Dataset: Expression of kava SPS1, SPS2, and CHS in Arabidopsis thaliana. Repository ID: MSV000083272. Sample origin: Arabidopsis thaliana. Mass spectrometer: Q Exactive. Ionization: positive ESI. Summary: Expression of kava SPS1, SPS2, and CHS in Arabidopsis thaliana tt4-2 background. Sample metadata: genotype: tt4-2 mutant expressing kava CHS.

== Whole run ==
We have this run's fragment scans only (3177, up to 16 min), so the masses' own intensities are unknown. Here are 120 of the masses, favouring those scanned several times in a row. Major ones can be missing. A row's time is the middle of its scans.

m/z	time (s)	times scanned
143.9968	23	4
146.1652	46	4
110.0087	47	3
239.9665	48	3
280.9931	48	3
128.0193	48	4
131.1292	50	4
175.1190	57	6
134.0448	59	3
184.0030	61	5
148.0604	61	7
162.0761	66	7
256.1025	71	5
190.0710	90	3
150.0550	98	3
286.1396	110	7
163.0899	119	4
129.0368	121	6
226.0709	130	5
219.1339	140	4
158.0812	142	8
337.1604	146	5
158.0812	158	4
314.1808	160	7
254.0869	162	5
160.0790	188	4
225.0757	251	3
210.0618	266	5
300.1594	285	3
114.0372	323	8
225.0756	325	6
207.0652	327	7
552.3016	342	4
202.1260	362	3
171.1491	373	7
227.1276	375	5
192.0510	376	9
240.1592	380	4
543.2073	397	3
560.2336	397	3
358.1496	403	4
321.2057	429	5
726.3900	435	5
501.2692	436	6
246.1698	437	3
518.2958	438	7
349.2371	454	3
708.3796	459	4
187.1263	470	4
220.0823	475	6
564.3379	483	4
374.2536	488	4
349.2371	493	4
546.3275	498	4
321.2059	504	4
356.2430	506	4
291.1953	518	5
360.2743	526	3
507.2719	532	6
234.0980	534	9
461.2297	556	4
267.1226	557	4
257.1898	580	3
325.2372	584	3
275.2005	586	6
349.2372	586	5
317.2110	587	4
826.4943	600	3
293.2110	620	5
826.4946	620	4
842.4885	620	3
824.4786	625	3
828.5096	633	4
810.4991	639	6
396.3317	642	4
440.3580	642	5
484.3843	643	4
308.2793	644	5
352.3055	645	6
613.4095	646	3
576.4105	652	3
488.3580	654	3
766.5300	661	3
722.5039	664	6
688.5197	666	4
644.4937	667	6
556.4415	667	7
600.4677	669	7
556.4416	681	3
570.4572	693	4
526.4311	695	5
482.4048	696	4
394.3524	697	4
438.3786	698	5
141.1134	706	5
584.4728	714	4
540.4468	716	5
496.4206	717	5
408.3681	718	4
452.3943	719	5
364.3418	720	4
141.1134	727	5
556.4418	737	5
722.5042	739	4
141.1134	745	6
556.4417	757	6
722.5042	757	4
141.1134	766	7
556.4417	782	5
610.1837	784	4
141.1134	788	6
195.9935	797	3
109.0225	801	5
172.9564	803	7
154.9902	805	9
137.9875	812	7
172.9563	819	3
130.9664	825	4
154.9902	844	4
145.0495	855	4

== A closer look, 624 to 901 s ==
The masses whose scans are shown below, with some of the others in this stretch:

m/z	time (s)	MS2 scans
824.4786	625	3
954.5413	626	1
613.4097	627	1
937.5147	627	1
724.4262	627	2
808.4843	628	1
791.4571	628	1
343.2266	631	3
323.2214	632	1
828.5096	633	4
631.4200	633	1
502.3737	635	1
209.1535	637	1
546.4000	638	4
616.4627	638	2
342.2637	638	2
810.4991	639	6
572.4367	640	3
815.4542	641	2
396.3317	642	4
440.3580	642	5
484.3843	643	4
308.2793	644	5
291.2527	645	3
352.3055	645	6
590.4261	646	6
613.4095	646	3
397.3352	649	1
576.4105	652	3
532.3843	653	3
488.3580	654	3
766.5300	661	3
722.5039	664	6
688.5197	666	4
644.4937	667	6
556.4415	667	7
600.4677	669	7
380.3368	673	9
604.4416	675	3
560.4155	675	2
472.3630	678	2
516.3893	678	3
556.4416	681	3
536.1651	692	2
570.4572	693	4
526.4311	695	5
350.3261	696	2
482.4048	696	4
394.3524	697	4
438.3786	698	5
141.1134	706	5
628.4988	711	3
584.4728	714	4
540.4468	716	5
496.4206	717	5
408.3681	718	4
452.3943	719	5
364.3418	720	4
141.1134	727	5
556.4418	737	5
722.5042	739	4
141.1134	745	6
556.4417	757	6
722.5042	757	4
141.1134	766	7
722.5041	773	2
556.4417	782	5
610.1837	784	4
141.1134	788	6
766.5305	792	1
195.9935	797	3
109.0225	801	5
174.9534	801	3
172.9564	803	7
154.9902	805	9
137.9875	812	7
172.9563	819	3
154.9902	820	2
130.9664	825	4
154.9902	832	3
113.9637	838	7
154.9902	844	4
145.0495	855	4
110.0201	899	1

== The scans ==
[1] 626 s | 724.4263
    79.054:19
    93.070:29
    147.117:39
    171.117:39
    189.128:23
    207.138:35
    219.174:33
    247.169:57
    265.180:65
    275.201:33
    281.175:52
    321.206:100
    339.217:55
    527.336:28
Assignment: C38H62NO12+; most likely C38H58O12 as [M+NH4]+. No structure assigned.

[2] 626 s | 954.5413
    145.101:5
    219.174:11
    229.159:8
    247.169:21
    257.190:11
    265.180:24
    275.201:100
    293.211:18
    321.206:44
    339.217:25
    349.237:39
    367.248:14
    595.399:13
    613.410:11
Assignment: C49H80NO17+; most likely C49H76O17 as [M+NH4]+. No structure assigned.
Candidates for C49H76O17 [M+NH4]+, with the chance of each:
arabidopside C, CCC=CCC1C(=O)C=CC1CCCCCCCC(=O)OCC(COC1OC(COC2OC(CO)C(O)C(O)C2O)C(O)C(O)C1O)OC(=O)CCCCCC1C=CC(=O)C1CC=CCC, p=43%
CCC=CCC1C(=O)C=CC1CCCCCCCC(=O)OC(COC(=O)CCCCCC1C=CC(=O)C1CC=CCC)COC1OC(COC2OC(CO)C(O)C(O)C2O)C(O)C(O)C1O, p=13%
other, p=44%

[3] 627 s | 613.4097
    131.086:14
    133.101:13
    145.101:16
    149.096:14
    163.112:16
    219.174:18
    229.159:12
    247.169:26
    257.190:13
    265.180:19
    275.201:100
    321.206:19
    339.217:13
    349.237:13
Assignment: C37H57O7+; most likely C37H56O7 as [M+H]+. No structure assigned.
Candidates for C37H56O7 [M+H]+, with the chance of each:
CCC=CCC1C(=O)C=CC1CCCCCCCC(=O)OCC(CO)OC(=O)CCCCCC1C=CC(=O)C1CC=CCC (in silico), p=12%
CCC=CCC1C(=O)C=CC1CCCCCCCC(=O)OC(CO)COC(=O)CCCCCC1C=CC(=O)C1CC=CCC (in silico), p=5%
other, p=83%

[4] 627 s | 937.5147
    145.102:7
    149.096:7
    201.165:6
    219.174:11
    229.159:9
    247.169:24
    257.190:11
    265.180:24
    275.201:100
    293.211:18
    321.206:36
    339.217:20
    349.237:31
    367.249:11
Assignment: Elutes with scan 2, and the two masses fit one molecule, C49H76O17, as [M+NH4]+ there and [M+H]+ here. [M+H]+ of C49H76O17; a weak lead is arabidopside C, CCC=CCC1C(=O)C=CC1CCCCCCCC(=O)OCC(COC1OC(COC2OC(CO)C(O)C(O)C2O)C(O)C(O)C1O)OC(=O)CCCCCC1C=CC(=O)C1CC=CCC or something close to it.
Candidates for C49H76O17 [M+H]+, with the chance of each:
arabidopside C, CCC=CCC1C(=O)C=CC1CCCCCCCC(=O)OCC(COC1OC(COC2OC(CO)C(O)C(O)C2O)C(O)C(O)C1O)OC(=O)CCCCCC1C=CC(=O)C1CC=CCC, p=35%
CCC=CCC1C(=O)C=CC1CCCCCCCC(=O)OC(COC(=O)CCCCCC1C=CC(=O)C1CC=CCC)COC1OC(COC2OC(CO)C(O)C(O)C2O)C(O)C(O)C1O, p=9%
other, p=56%

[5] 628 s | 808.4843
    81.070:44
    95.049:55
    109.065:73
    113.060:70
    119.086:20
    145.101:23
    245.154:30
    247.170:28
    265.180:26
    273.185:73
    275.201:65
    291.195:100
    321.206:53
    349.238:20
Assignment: C43H70NO13+; most likely C43H66O13 as [M+NH4]+. No structure assigned. Class: Fatty Acyls.

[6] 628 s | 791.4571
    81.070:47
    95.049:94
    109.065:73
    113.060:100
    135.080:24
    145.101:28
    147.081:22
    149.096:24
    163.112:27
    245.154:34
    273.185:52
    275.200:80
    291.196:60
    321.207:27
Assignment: Appears at about the same time as scan 5, and the two masses fit one molecule, C43H66O13, as [M+NH4]+ there and [M+H]+ here. The ion is then C43H67O13+.

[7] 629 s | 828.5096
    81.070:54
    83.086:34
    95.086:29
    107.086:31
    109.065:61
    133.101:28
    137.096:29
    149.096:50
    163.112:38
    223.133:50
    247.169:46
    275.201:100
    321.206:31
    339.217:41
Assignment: Best ion formula, uncertain: C43H74NO14+. Another ion of the same compound would help confirm this.

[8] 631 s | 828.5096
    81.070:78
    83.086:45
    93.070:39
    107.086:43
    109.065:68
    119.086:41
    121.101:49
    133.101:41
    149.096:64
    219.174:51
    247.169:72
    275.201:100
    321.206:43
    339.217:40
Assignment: Best ion formula, uncertain: C43H74NO14+. Another ion of the same compound would help confirm this.

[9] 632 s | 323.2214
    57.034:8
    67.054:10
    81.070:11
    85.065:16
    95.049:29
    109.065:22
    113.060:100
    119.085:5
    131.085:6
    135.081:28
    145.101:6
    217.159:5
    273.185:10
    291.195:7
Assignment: The ion is C19H31O4+.

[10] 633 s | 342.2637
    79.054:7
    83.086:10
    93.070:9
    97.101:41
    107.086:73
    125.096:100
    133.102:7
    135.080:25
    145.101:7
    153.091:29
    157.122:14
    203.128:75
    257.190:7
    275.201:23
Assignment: The ion is C19H36NO4+.

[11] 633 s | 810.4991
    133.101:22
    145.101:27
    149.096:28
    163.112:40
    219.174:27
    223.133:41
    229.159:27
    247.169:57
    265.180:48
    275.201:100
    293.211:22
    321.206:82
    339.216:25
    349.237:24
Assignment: C43H72NO13+; most likely C43H68O13 as [M+NH4]+. No structure assigned.

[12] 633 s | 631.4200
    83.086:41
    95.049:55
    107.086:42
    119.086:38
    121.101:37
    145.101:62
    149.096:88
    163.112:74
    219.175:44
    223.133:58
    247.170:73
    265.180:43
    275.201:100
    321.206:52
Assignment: Best ion formula, uncertain: C37H59O8+.

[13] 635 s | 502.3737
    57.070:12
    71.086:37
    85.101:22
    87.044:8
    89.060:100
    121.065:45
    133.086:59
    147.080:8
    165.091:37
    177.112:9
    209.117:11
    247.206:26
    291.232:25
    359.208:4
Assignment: C27H52NO7+; most likely C27H48O7 as [M+NH4]+. No structure assigned. Class: Benzene and substituted derivatives.
Candidates for C27H48O7 [M+NH4]+, with the chance of each:
CCCCCCC(C)(C)c1ccc(OCCOCCOCCOCCOCCOCCO)cc1, p=21%
CCCCCCCCCc1ccc(OCCOCCOCCOCCOCCOCCO)cc1, p=14%
other, p=65%

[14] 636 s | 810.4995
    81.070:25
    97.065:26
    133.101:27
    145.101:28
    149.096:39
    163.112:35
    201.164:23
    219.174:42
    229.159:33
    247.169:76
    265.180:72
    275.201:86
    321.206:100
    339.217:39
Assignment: C43H72NO13+; most likely C43H68O13 as [M+NH4]+. No structure assigned.

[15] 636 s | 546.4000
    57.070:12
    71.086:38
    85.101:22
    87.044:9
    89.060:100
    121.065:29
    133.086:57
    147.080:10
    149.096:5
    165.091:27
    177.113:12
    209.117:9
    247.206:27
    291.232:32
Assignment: C29H56NO8+; most likely C29H52O8 as [M+NH4]+. No structure assigned. Class: Phenol ethers.
Candidates for C29H52O8 [M+NH4]+, with the chance of each:
CCCCCCCCCc1ccc(OCCOCCOCCOCCOCCOCCOCCO)cc1, p=49%
CCCCCCC(C)(C)c1ccc(OCCOCCOCCOCCOCCOCCOCCO)cc1, p=6%
CCC(C)CCC(CC)c1ccc(OCCOCCOCCOCCOCCOCCOCCO)cc1, p=5%
CC(C)CCCCCCc1ccc(OCCOCCOCCOCCOCCOCCOCCO)cc1, p=3%
other, p=37%

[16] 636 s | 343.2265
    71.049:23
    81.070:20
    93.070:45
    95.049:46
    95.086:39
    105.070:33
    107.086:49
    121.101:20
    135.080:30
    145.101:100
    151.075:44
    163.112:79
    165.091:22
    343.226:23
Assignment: The ion is C22H31O3+.

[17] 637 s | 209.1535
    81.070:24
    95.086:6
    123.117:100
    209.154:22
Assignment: The ion is C13H21O2+.

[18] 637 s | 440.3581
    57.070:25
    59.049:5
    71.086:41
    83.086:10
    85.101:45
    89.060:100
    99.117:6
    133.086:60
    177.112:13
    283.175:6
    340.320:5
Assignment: [M+NH4]+ of C22H46O7; a weak lead is CCCCCCCCCCOCCOCCOCCOCCOCCOCCO or something close to it. Class: Organooxygen compounds.

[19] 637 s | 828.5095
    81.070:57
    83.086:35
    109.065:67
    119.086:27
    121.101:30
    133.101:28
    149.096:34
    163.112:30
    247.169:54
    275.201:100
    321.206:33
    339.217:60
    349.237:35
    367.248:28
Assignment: Best ion formula, uncertain: C43H74NO14+. Another ion of the same compound would help confirm this.

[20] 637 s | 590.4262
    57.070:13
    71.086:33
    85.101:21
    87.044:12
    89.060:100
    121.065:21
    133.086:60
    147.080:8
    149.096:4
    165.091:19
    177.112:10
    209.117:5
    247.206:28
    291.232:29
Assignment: C31H60NO9+; most likely C31H56O9 as [M+NH4]+. No structure assigned.
Candidates for C31H56O9 [M+NH4]+, with the chance of each:
CCCCCCCCCc1ccc(OCCOCCOCCOCCOCCOCCOCCOCCO)cc1, p=42%
CCCCCCC(C)(C)c1ccc(OCCOCCOCCOCCOCCOCCOCCOCCO)cc1, p=7%
CCC(C)CCC(CC)c1ccc(OCCOCCOCCOCCOCCOCCOCCOCCO)cc1, p=3%
other, p=48%

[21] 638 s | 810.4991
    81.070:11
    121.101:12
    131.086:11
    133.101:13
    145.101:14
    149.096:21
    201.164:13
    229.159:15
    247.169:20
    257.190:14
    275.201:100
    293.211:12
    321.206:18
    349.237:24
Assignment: C43H72NO13+; most likely C43H68O13 as [M+NH4]+. No structure assigned.

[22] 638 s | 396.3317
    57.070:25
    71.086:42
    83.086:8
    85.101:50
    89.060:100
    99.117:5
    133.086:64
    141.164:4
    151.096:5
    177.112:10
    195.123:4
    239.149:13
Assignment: [M+NH4]+ of C20H42O6; a weak lead is 2-[2-[2-[2-(2-decoxyethoxy)ethoxy]ethoxy]ethoxy]ethanol, CCCCCCCCCCOCCOCCOCCOCCOCCO or something close to it.

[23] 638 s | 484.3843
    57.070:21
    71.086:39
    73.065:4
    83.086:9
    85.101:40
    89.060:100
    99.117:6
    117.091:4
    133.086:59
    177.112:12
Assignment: [M+NH4]+ of C24H50O8; a weak lead is CCCCCCCCCCOCCOCCOCCOCCOCCOCCOCCO or something close to it. Class: Organooxygen compounds.

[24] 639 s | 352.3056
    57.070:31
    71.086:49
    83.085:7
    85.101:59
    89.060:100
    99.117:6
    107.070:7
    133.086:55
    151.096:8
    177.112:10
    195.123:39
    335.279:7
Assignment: [M+NH4]+ of C18H38O5; a weak lead is 2-[2-[2-(2-decoxyethoxy)ethoxy]ethoxy]ethanol, CCCCCCCCCCOCCOCCOCCOCCO or something close to it. Class: Organooxygen compounds.

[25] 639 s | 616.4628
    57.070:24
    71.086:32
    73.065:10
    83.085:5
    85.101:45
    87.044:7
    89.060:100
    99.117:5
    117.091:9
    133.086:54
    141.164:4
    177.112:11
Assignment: C30H66NO11+; most likely C30H62O11 as [M+NH4]+. No structure assigned. Class: Organooxygen compounds.
Candidates for C30H62O11 [M+NH4]+, with the chance of each:
CCCCCCCCCCOCCOCCOCCOCCOCCOCCOCCOCCOCCOCCO, p=46%
other, p=54%

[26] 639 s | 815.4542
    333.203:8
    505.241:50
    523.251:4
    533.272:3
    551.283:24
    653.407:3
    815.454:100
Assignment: Appears at about the same time as scan 11, and together they fit one molecule, C43H68O13, as [M+NH4]+ there and [M+Na]+ here. So this ion is probably C43H68NaO13+.

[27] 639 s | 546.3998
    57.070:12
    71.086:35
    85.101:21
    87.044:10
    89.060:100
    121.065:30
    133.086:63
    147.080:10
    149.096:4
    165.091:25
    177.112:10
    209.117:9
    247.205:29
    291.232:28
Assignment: C29H56NO8+; most likely C29H52O8 as [M+NH4]+. No structure assigned. Class: Phenol ethers.
Candidates for C29H52O8 [M+NH4]+, with the chance of each:
CCCCCCCCCc1ccc(OCCOCCOCCOCCOCCOCCOCCO)cc1, p=49%
CCCCCCC(C)(C)c1ccc(OCCOCCOCCOCCOCCOCCOCCO)cc1, p=6%
CCC(C)CCC(CC)c1ccc(OCCOCCOCCOCCOCCOCCOCCO)cc1, p=5%
CC(C)CCCCCCc1ccc(OCCOCCOCCOCCOCCOCCOCCO)cc1, p=3%
other, p=37%

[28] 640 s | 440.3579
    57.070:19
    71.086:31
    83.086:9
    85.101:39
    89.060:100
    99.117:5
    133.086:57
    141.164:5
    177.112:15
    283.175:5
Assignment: [M+NH4]+ of C22H46O7; a weak lead is CCCCCCCCCCOCCOCCOCCOCCOCCOCCO or something close to it.

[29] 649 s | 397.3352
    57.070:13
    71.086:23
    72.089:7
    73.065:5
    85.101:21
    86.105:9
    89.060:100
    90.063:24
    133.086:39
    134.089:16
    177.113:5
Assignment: C20H46NO6+; most likely C20H42O6 as [M+NH4]+. No structure assigned. Class: Organooxygen compounds. What was isolated is the M+1 isotope of that ion.

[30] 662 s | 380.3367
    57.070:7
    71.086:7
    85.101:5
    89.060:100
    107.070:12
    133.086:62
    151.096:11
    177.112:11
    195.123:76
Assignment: [M+NH4]+ of C20H42O5; a weak lead is 3,6,9,12-Tetraoxatetracosan-1-ol, CCCCCCCCCCCCOCCOCCOCCOCCO or something close to it. Class: Organooxygen compounds.

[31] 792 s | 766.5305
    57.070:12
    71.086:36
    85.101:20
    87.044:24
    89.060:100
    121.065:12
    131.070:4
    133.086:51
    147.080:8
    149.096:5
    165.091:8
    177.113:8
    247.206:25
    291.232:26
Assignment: [M+NH4]+ of C39H72O13; a weak lead is CCCCCCCCCc1ccc(OCCOCCOCCOCCOCCOCCOCCOCCOCCOCCOCCOCCO)cc1 or something close to it. Class: Phenol ethers.
Candidates for C39H72O13 [M+NH4]+, with the chance of each:
CCCCCCCCCc1ccc(OCCOCCOCCOCCOCCOCCOCCOCCOCCOCCOCCOCCO)cc1, p=34%
CCCCCCC(C)(C)c1ccc(OCCOCCOCCOCCOCCOCCOCCOCCOCCOCCOCCOCCO)cc1, p=10%
CCC(C)CCC(CC)c1ccc(OCCOCCOCCOCCOCCOCCOCCOCCOCCOCCOCCOCCO)cc1, p=6%
CCCCC(CCCC)c1ccc(OCCOCCOCCOCCOCCOCCOCCOCCOCCOCCOCCOCCO)cc1, p=3%
other, p=47%

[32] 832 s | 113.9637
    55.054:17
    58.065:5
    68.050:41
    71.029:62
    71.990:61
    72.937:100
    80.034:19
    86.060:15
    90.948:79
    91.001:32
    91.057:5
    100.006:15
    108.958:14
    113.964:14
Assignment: Probably not a sample metabolite as such: iron adduct ion, FeC2H4NO+. A better scan would help confirm this.

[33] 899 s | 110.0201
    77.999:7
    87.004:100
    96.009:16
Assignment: Reads as inorganic or metal-containing ion.

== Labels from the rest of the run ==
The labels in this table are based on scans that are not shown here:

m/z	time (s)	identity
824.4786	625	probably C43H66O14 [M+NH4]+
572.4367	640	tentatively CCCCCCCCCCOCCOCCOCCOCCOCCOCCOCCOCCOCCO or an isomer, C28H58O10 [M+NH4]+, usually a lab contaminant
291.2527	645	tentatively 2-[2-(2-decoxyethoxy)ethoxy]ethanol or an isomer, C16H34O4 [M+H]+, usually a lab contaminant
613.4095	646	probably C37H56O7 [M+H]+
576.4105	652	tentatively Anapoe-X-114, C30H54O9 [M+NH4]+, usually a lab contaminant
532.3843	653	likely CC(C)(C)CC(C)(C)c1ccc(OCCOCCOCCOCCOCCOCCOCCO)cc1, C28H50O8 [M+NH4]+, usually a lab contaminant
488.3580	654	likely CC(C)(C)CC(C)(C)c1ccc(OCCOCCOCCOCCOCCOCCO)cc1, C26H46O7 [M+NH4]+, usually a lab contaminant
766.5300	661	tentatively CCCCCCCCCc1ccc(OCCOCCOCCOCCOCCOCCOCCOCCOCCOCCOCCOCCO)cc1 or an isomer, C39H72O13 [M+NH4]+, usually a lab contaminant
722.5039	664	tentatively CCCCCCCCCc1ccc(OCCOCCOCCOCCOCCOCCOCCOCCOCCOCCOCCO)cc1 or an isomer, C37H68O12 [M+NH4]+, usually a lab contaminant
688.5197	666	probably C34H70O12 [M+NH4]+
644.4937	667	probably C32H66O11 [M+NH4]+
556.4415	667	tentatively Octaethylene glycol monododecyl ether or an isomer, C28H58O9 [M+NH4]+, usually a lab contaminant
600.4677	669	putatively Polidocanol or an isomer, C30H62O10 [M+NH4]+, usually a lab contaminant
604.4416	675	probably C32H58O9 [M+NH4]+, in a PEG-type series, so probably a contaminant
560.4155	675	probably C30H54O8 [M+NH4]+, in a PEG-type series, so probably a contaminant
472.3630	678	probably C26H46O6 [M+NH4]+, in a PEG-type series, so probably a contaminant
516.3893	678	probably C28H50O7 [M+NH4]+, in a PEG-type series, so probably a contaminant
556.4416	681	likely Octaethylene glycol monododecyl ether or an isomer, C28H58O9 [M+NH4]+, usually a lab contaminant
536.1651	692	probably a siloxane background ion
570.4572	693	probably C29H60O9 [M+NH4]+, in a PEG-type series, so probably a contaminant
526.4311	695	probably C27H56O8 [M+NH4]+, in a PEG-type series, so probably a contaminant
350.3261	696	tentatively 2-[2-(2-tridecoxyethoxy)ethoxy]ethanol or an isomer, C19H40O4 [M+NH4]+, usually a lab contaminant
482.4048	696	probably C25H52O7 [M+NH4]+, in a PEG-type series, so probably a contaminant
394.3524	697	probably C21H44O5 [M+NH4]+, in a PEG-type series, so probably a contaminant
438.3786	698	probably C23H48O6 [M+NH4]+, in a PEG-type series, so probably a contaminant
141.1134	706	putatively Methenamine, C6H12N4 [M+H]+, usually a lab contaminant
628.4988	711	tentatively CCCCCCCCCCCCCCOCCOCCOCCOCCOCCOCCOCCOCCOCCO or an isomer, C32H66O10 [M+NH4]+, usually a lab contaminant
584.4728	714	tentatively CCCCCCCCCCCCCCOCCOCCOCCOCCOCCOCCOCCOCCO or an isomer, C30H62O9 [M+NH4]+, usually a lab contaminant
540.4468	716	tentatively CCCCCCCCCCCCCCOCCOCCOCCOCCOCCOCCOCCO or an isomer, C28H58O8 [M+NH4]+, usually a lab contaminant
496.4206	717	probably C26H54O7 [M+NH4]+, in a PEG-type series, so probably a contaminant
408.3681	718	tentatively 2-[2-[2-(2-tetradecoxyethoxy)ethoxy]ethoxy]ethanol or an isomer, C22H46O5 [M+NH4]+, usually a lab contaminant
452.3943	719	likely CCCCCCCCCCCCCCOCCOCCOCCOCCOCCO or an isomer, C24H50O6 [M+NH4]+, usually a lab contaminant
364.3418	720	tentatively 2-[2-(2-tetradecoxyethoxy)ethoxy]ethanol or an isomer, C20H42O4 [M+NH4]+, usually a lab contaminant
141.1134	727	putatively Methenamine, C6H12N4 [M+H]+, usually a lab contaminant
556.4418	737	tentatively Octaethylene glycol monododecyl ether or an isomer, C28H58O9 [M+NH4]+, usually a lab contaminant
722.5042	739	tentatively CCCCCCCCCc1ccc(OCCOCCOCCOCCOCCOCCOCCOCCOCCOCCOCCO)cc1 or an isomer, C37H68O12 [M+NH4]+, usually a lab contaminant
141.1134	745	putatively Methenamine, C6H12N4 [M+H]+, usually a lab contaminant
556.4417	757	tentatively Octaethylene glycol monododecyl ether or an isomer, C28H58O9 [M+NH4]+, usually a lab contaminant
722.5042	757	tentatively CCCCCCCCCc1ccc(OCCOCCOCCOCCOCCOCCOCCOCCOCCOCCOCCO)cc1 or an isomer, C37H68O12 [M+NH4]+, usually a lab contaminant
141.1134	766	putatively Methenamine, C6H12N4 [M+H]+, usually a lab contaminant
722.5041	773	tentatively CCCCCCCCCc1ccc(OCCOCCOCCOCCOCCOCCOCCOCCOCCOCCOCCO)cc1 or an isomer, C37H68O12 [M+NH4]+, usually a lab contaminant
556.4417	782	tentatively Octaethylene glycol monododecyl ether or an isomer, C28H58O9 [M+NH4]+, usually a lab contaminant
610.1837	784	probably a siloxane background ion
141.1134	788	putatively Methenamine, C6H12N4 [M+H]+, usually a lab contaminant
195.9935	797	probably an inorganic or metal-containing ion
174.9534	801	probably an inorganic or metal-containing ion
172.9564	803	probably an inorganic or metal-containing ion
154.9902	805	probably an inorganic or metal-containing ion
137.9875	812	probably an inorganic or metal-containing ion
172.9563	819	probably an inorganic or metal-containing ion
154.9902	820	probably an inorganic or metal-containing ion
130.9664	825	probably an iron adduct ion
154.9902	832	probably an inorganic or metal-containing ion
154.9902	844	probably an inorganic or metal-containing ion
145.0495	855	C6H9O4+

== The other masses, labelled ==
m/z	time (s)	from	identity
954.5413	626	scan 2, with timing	probably [M+NH4]+ of the molecule that gives 937.5147 (tentatively arabidopside C or an isomer)
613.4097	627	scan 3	probably C37H56O7 [M+H]+
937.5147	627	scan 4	tentatively arabidopside C or an isomer, C49H76O17 [M+H]+
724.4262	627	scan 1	probably C38H58O12 [M+NH4]+
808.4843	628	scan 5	probably C43H66O13 [M+NH4]+
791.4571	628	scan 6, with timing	probably [M+H]+ of the molecule that gives 808.4843 (C43H66O13)
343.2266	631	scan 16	C22H31O3+
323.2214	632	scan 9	C19H31O4+
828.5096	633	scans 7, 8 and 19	tentatively C43H74NO14+
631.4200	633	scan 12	tentatively C37H59O8+
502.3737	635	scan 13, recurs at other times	probably C27H48O7 [M+NH4]+ (perhaps background, or a peak's tail)
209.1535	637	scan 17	C13H21O2+
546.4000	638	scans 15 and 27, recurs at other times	probably C29H52O8 [M+NH4]+ (perhaps background, or a peak's tail)
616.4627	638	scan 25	probably C30H62O11 [M+NH4]+, in a PEG-type series, so probably a contaminant
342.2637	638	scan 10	C19H36NO4+
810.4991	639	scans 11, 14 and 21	probably C43H68O13 [M+NH4]+
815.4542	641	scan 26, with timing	probably [M+Na]+ of the molecule that gives 810.4991 (C43H68O13)
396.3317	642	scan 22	tentatively 2-[2-[2-[2-(2-decoxyethoxy)ethoxy]ethoxy]ethoxy]ethanol or an isomer, C20H42O6 [M+NH4]+, usually a lab contaminant
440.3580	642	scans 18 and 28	tentatively CCCCCCCCCCOCCOCCOCCOCCOCCOCCO or an isomer, C22H46O7 [M+NH4]+, usually a lab contaminant
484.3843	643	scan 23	tentatively CCCCCCCCCCOCCOCCOCCOCCOCCOCCOCCO or an isomer, C24H50O8 [M+NH4]+, usually a lab contaminant
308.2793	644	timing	probably [M+NH4]+ of the molecule that gives 291.2527 (tentatively 2-[2-(2-decoxyethoxy)ethoxy]ethanol or an isomer), usually a lab contaminant
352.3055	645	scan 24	tentatively 2-[2-[2-(2-decoxyethoxy)ethoxy]ethoxy]ethanol or an isomer, C18H38O5 [M+NH4]+, usually a lab contaminant
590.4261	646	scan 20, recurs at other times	probably C31H56O9 [M+NH4]+ (perhaps background, or a peak's tail)
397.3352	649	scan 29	perhaps an isotope peak of C20H46NO6+
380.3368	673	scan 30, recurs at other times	tentatively 3,6,9,12-Tetraoxatetracosan-1-ol or an isomer, C20H42O5 [M+NH4]+, usually a lab contaminant (perhaps background, or a peak's tail)
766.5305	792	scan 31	tentatively CCCCCCCCCc1ccc(OCCOCCOCCOCCOCCOCCOCCOCCOCCOCCOCCOCCO)cc1 or an isomer, C39H72O13 [M+NH4]+, usually a lab contaminant
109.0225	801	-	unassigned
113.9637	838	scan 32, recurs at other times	probably an iron adduct ion (perhaps background, or a peak's tail)
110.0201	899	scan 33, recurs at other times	probably an inorganic or metal-containing ion (perhaps background, or a peak's tail)

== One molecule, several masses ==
- At 627 s, 2 masses probably come from one molecule, tentatively arabidopside C or an isomer (C49H76O17): 937.5147 [M+H]+ and 954.5413 [M+NH4]+.
- At 628 s, 2 masses probably come from one molecule, C43H66O13: 808.4843 [M+NH4]+ and 791.4571 [M+H]+.
- At 639 s, 2 masses probably come from one molecule, C43H68O13: 810.4991 [M+NH4]+ and 815.4542 [M+Na]+.
- At 645 s, 2 masses probably come from one molecule, tentatively 2-[2-(2-decoxyethoxy)ethoxy]ethanol or an isomer (C16H34O4), usually a lab contaminant: 291.2527 [M+H]+ and 308.2793 [M+NH4]+.